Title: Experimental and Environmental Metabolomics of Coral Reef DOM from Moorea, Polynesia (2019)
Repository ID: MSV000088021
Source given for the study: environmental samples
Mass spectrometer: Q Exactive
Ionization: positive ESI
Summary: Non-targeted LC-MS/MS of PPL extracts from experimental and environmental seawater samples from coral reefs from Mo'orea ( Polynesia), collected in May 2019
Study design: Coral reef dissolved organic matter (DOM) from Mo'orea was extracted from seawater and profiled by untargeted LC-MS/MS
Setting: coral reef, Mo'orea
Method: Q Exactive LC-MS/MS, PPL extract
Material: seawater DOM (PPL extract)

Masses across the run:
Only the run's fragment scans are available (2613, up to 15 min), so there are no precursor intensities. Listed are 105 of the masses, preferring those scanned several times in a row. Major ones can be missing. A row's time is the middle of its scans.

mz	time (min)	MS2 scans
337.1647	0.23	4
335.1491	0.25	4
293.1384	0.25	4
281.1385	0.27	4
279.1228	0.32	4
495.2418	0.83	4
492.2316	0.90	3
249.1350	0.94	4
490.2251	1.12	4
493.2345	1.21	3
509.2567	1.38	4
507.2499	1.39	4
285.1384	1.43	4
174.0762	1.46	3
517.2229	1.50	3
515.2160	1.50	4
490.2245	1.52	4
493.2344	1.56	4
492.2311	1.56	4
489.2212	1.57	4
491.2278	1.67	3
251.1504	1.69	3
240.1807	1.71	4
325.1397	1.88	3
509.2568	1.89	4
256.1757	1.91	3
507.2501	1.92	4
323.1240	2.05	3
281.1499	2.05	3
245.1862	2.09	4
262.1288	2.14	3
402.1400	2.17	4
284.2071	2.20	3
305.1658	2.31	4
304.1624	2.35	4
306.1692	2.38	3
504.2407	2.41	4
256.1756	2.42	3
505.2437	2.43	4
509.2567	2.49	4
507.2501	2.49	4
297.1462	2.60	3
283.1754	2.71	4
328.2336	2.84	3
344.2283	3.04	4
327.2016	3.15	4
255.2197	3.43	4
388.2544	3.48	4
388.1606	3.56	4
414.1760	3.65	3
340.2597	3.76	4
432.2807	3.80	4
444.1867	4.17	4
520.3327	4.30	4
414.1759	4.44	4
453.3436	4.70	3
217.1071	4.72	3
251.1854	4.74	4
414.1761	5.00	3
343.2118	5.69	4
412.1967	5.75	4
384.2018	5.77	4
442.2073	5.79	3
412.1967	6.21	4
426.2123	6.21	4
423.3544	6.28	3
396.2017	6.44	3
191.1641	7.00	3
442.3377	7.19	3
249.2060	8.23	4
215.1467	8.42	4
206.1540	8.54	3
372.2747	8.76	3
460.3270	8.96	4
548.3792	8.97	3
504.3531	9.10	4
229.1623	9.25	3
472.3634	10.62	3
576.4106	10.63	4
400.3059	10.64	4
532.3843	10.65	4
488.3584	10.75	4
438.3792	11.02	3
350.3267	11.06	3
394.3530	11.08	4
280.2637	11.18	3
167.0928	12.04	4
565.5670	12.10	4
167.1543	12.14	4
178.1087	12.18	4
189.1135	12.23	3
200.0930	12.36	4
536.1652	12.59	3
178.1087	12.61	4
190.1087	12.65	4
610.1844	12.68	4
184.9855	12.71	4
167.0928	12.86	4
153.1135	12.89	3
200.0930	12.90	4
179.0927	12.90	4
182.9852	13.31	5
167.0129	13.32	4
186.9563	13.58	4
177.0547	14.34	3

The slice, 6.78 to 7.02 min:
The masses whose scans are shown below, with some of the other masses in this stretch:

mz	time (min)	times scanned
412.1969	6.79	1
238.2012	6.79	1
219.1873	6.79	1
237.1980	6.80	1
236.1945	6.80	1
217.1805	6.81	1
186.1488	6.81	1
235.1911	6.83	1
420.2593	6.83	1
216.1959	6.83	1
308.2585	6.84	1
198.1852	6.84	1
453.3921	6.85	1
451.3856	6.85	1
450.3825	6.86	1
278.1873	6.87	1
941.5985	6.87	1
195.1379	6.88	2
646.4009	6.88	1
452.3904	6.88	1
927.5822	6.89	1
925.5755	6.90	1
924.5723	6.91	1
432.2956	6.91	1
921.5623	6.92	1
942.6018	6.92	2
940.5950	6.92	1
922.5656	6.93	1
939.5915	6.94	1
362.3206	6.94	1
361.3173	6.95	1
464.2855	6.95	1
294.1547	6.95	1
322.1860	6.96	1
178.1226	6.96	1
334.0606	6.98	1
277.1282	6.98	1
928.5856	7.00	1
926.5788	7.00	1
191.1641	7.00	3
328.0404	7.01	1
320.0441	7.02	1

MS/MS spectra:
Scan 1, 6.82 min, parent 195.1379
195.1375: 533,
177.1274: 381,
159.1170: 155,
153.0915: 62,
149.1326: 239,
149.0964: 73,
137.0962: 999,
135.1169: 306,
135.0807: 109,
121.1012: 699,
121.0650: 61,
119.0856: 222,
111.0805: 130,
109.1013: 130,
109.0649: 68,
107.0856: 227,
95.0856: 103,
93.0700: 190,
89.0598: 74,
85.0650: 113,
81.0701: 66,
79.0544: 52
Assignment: The ion is C12H19O2+. Confidence 1.00.
Peak formulas, by exact mass: 195.1375 C12H19O2+ (precursor); 177.1274 C12H17O+ loss of H2O; 159.1170 C12H15+ loss of 2 H2O; 153.0915 C9H13O2+ loss of C3H6; 149.1326 C11H17+ loss of CH2O2; 149.0964 C10H13O+ loss of C2H6O; 137.0962 C9H13O+ loss of C3H6O; 135.1169 C10H15+ loss of C2H4O2; 135.0807 C9H11O+ loss of C3H8O; 121.1012 C9H13+ loss of C3H6O2; 121.0650 C8H9O+ loss of C4H10O; 119.0856 C9H11+ loss of C3H8O2; 111.0805 C7H11O+ loss of C5H8O; 109.1013 C8H13+ loss of C4H6O2; 109.0649 C7H9O+ loss of C5H10O; 107.0856 C8H11+ loss of C4H8O2; 95.0856 C7H11+ loss of C5H8O2; 93.0700 C7H9+ loss of C5H10O2; 85.0650 C5H9O+ loss of C7H10O; 81.0701 C6H9+ loss of C6H10O2; 79.0544 C6H7+ loss of C6H12O2

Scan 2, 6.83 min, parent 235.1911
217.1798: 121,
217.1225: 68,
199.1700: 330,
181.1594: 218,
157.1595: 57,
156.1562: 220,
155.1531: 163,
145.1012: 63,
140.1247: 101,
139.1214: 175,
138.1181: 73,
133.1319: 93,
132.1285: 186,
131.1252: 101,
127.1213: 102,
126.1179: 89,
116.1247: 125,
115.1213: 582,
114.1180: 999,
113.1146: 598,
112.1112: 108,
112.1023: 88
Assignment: Best ion formula, uncertain: C12H27O4+. A better scan would help confirm this. Some main peaks are unassigned, so the spectrum may be mixed.

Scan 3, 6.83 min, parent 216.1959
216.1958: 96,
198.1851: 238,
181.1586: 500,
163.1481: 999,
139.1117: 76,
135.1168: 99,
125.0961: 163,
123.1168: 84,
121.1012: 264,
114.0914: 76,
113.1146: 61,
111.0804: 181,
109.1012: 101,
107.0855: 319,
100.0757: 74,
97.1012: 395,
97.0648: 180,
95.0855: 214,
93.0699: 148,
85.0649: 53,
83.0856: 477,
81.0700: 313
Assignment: The ion is C12H26NO2+. Confidence 1.00.
Peak formulas, by exact mass: 216.1958 C12H26NO2+ (precursor); 198.1851 C12H24NO+ loss of H2O; 181.1586 C12H21O+ loss of H2O + NH3; 163.1481 C12H19+ loss of 2 H2O + NH3; 139.1117 C9H15O+; 135.1168 C10H15+; 123.1168 C9H15+; 121.1012 C9H13+; 114.0914 C6H12NO+ loss of C6H14O; 111.0804 C7H11O+; 109.1012 C8H13+; 107.0855 C8H11+; 100.0757 C5H10NO+ loss of C7H16O; 97.1012 C7H13+ loss of C5H13NO2; 97.0648 C6H9O+; 95.0855 C7H11+; 93.0699 C7H9+; 85.0649 C5H9O+ loss of C7H17NO; 83.0856 C6H11+ loss of C6H15NO2; 81.0700 C6H9+

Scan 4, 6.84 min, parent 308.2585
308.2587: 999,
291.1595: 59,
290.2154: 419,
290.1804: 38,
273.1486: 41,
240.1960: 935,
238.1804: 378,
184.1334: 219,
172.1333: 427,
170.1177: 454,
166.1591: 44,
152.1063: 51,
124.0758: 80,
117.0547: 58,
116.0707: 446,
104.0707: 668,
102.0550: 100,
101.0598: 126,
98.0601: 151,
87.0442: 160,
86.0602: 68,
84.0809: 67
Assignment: The ion is C19H34NO2+. Confidence 1.00.
Peak formulas, by exact mass: 308.2587 C19H34NO2+ (precursor); 240.1960 C14H26NO2+ loss of C5H8; 238.1804 C14H24NO2+ loss of C5H10; 184.1334 C10H18NO2+ loss of C9H16; 172.1333 C9H18NO2+ loss of C10H16; 170.1177 C9H16NO2+ loss of C10H18; 166.1591 C11H20N+ loss of C8H14O2; 152.1063 C9H14NO+ loss of C10H20O; 124.0758 C7H10NO+ loss of C12H24O; 116.0707 C5H10NO2+ loss of C14H24; 104.0707 C4H10NO2+; 102.0550 C4H8NO2+; 101.0598 C5H9O2+; 98.0601 C5H8NO+; 87.0442 C4H7O2+; 86.0602 C4H8NO+; 84.0809 C5H10N+

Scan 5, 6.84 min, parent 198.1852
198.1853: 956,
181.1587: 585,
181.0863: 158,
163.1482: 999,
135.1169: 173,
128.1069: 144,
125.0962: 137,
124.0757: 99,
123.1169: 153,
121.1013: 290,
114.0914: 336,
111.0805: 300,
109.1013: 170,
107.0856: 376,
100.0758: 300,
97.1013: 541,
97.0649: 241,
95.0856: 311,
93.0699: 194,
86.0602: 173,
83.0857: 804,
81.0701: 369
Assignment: The ion is C12H24NO+. Confidence 1.00.
Peak formulas, by exact mass: 198.1853 C12H24NO+ (precursor); 181.1587 C12H21O+ loss of NH3; 163.1482 C12H19+ loss of H2O + NH3; 135.1169 C10H15+; 128.1069 C7H14NO+ loss of C5H10; 125.0962 C8H13O+ loss of C4H11N; 123.1169 C9H15+ loss of C3H9NO; 121.1013 C9H13+; 114.0914 C6H12NO+ loss of C6H12; 111.0805 C7H11O+ loss of C5H13N; 109.1013 C8H13+ loss of C4H11NO; 107.0856 C8H11+; 100.0758 C5H10NO+ loss of C7H14; 97.1013 C7H13+ loss of C5H11NO; 97.0649 C6H9O+ loss of C6H15N; 95.0856 C7H11+ loss of C5H13NO; 93.0699 C7H9+; 86.0602 C4H8NO+ loss of C8H16; 83.0857 C6H11+ loss of C6H13NO; 81.0701 C6H9+ loss of C6H15NO

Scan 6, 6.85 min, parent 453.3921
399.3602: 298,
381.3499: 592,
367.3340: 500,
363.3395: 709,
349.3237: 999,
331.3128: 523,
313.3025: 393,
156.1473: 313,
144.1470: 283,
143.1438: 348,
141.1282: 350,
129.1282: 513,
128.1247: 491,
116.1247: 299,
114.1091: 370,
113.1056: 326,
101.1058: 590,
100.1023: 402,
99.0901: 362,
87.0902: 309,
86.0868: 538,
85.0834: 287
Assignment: Neutral losses: 3 H2O to 399.3602.

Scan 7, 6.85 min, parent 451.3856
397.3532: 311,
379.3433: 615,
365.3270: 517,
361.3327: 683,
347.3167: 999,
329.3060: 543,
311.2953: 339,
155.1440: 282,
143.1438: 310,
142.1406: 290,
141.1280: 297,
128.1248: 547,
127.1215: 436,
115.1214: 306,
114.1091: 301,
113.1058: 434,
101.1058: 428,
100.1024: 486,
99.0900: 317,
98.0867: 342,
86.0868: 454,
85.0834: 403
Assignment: Neutral losses: 3 H2O to 397.3532. By mass alone: 141.1280 C9H17O+.

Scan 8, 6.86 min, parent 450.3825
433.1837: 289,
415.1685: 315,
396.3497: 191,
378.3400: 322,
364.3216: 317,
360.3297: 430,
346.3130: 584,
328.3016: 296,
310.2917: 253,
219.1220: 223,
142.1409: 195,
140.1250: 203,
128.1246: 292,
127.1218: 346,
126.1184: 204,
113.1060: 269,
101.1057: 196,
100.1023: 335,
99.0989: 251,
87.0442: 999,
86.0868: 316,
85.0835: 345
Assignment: By mass alone: 87.0442 C4H7O2+.

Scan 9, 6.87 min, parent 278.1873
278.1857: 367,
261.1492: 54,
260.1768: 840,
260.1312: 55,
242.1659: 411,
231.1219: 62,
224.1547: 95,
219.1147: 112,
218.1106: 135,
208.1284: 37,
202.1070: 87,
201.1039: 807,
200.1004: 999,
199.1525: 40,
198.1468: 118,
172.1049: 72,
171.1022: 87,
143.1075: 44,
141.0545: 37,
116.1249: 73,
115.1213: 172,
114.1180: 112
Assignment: Neutral losses: H2O to 260.1768, 2 H2O to 242.1659, C3H9N to 219.1147.

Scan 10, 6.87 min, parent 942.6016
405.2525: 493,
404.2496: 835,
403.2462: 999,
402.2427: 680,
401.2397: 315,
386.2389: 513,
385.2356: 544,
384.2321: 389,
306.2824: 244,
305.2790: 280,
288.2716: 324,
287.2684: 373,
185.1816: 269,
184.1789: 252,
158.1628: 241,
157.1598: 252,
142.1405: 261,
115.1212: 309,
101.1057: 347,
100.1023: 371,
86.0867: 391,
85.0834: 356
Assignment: Unassigned.

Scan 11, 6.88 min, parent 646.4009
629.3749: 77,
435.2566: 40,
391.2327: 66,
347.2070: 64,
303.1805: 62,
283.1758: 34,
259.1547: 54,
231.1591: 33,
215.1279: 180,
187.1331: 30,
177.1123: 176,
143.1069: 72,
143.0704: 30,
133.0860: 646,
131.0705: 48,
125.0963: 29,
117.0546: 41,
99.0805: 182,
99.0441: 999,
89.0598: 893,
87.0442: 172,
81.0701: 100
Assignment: C29H60NO14+; most likely C29H56O14 as [M+NH4]+. No structure assigned. Confidence 0.98. Likely class: Carboxylic acids and derivatives.
Chance of each structure for C29H56O14 [M+NH4]+: C#CCOCCOCCOCCOCCOCCOCCOCCOCCOCCOCCOCCOCCOCCO, p=0.21; none of these, p=0.79
Peak formulas, by exact mass: 629.3749 C29H57O14+ loss of NH3; 347.2070 C17H31O7+; 303.1805 C15H27O6+; 259.1547 C13H23O5+; 215.1279 C11H19O4+; 177.1123 C8H17O4+; 143.1069 C8H15O2+; 133.0860 C6H13O3+; 131.0705 C6H11O3+; 117.0546 C5H9O3+; 99.0805 C6H11O+; 99.0441 C5H7O2+; 89.0598 C4H9O2+; 87.0442 C4H7O2+; 81.0701 C6H9+

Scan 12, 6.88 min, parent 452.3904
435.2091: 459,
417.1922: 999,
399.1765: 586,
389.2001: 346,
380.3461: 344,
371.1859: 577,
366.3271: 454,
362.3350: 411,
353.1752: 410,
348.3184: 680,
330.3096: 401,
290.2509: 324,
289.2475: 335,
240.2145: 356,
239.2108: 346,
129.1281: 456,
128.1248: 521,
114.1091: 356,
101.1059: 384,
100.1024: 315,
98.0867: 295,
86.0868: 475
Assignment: Unassigned.

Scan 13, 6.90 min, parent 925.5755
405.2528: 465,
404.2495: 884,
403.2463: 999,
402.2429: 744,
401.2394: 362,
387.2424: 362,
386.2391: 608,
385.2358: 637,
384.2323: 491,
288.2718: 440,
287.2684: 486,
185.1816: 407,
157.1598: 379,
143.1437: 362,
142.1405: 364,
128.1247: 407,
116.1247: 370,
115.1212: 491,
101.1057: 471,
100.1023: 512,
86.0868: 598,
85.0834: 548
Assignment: By mass alone: 143.1437 C9H19O+.

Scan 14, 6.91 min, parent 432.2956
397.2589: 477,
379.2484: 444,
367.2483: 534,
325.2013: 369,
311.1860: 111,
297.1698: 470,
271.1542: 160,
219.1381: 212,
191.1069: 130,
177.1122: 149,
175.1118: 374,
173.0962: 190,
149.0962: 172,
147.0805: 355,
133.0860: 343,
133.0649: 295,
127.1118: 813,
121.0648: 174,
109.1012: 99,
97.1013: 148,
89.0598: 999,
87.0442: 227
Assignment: C22H42NO7+; most likely C22H38O7 as [M+NH4]+. No structure assigned. Confidence 0.99.
Peak formulas, by exact mass: 397.2589 C22H37O6+ loss of H2O + NH3; 379.2484 C22H35O5+ loss of 2 H2O + NH3; 367.2483 C21H35O5+; 271.1542 C14H23O5+ loss of C8H19NO2; 219.1381 C14H19O2+; 191.1069 C12H15O2+; 177.1122 C8H17O4+; 175.1118 C12H15O+; 173.0962 C12H13O+; 149.0962 C10H13O+; 147.0805 C10H11O+; 133.0860 C6H13O3+; 133.0649 C9H9O+; 127.1118 C8H15O+; 121.0648 C8H9O+; 109.1012 C8H13+; 97.1013 C7H13+; 89.0598 C4H9O2+; 87.0442 C4H7O2+

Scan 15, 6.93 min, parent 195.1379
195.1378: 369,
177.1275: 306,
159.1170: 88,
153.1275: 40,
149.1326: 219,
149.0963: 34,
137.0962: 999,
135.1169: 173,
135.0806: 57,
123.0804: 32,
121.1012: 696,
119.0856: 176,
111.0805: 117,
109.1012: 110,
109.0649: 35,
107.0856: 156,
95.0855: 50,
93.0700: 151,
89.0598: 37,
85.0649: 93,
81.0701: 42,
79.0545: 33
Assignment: The ion is C12H19O2+. Confidence 1.00.
Peak formulas, by exact mass: 195.1378 C12H19O2+ (precursor); 177.1275 C12H17O+ loss of H2O; 159.1170 C12H15+ loss of 2 H2O; 149.1326 C11H17+ loss of CH2O2; 137.0962 C9H13O+ loss of C3H6O; 135.1169 C10H15+ loss of C2H4O2; 135.0806 C9H11O+ loss of C3H8O; 121.1012 C9H13+ loss of C3H6O2; 119.0856 C9H11+ loss of C3H8O2; 111.0805 C7H11O+ loss of C5H8O; 109.1012 C8H13+ loss of C4H6O2; 107.0856 C8H11+ loss of C4H8O2; 95.0855 C7H11+ loss of C5H8O2; 93.0700 C7H9+ loss of C5H10O2; 85.0649 C5H9O+ loss of C7H10O; 81.0701 C6H9+ loss of C6H10O2

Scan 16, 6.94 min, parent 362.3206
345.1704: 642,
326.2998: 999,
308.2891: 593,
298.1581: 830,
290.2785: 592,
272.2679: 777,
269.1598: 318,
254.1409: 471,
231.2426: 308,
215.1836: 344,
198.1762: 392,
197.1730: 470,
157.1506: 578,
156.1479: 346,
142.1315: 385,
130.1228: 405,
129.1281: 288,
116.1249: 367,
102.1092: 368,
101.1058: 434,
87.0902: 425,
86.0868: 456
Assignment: Neutral losses: 2 H2O to 326.2998, 3 H2O to 308.2891. By mass alone: 130.1228 C7H16NO+.

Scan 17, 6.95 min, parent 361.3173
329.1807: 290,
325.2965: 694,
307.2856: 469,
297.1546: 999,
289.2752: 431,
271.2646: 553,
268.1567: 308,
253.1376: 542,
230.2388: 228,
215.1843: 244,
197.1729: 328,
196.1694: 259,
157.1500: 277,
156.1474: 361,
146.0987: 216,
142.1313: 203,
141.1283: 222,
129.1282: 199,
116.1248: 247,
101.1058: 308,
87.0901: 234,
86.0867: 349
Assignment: Neutral losses: 2 H2O to 325.2965, 3 H2O to 307.2856.

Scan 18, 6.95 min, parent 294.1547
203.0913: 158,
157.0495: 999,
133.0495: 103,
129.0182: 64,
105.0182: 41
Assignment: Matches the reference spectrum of Triethyl citrate. Formula C12H20O7, ion [M+NH4]+, structure C(C)OC(=O)CC(O)(CC(=O)OCC)C(=O)OCC. A positional isomer or stereoisomer could give the same spectrum.
Peak formulas, by exact mass: 203.0913 C9H15O5+ loss of C3H9NO2; 157.0495 C7H9O4+; 133.0495 C5H9O4+ loss of C7H15NO3; 129.0182 C5H5O4+; 105.0182 C3H5O4+ loss of C9H19NO3

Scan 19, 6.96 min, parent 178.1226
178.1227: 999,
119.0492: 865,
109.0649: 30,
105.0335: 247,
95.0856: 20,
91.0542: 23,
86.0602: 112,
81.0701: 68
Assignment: C11H16NO+; most likely C11H15NO as [M+H]+. No structure assigned. Confidence 1.00. Likely class: Benzene and substituted derivatives.
Peak formulas, by exact mass: 178.1227 C11H16NO+ (precursor); 119.0492 C8H7O+ loss of C3H9N; 105.0335 C7H5O+ loss of C4H11N; 86.0602 C4H8NO+ loss of C7H8; 81.0701 C6H9+ loss of C5H7NO

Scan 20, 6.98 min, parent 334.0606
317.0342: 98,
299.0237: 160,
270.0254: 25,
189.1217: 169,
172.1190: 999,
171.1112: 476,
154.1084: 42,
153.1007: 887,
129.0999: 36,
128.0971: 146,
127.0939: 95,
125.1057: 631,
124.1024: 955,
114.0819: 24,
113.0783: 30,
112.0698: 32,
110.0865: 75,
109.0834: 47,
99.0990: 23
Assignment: Neutral losses: H2O + NH3 to 299.0237.

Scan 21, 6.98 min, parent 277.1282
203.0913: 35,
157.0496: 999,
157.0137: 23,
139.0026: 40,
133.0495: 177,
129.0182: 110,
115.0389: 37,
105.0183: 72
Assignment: Elutes with scan 18, and the two masses fit one molecule, C12H20O7, as [M+NH4]+ there and [M+H]+ here. C12H20O7, seen as [M+H]+. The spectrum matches Triethyl citrate, CCOC(=O)CC(O)(CC(=O)OCC)C(=O)OCC (MSI level 2). No standard was run, so an isomer is possible.
Peak formulas, by exact mass: 203.0913 C9H15O5+ loss of C3H6O2; 157.0496 C7H9O4+ loss of C5H12O3; 133.0495 C5H9O4+ loss of C7H12O3; 129.0182 C5H5O4+ loss of C7H16O3; 115.0389 C5H7O3+ loss of C7H14O4; 105.0183 C3H5O4+ loss of C9H16O3

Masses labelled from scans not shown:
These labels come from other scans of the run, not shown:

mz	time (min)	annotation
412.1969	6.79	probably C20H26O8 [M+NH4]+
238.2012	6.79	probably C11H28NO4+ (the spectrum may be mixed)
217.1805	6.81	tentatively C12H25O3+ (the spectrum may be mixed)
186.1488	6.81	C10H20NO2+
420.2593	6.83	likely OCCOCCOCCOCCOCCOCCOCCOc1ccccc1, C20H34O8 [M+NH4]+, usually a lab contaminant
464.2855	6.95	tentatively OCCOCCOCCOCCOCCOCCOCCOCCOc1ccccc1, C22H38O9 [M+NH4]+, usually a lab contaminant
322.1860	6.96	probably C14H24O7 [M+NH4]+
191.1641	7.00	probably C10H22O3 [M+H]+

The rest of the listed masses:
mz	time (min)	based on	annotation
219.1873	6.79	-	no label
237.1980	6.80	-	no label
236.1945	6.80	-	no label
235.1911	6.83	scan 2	tentatively C12H27O4+ (the spectrum may be mixed)
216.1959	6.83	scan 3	C12H26NO2+
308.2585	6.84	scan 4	C19H34NO2+
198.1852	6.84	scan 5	C12H24NO+
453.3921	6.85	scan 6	no label
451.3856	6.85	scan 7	no label
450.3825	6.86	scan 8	no label
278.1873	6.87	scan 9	no label
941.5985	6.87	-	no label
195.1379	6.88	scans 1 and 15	C12H19O2+
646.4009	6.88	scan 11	probably C29H56O14 [M+NH4]+
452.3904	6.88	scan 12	no label
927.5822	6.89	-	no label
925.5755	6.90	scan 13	no label
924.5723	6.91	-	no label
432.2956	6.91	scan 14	probably C22H38O7 [M+NH4]+
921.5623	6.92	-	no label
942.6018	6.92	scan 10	no label
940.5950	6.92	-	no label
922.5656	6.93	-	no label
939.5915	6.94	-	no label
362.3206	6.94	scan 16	no label
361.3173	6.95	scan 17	no label
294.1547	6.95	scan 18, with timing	probably [M+NH4]+ of the molecule that gives 277.1282 (putatively Triethyl citrate), usually a lab contaminant
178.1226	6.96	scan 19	probably C11H15NO [M+H]+
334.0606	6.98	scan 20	no label
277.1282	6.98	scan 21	putatively Triethyl citrate, C12H20O7 [M+H]+, usually a lab contaminant
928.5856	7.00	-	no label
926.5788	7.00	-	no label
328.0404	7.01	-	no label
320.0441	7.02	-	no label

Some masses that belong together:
- At 6.98 min, 2 masses probably come from one molecule, putatively Triethyl citrate (C12H20O7), usually a lab contaminant: 277.1282 [M+H]+ and 294.1547 [M+NH4]+.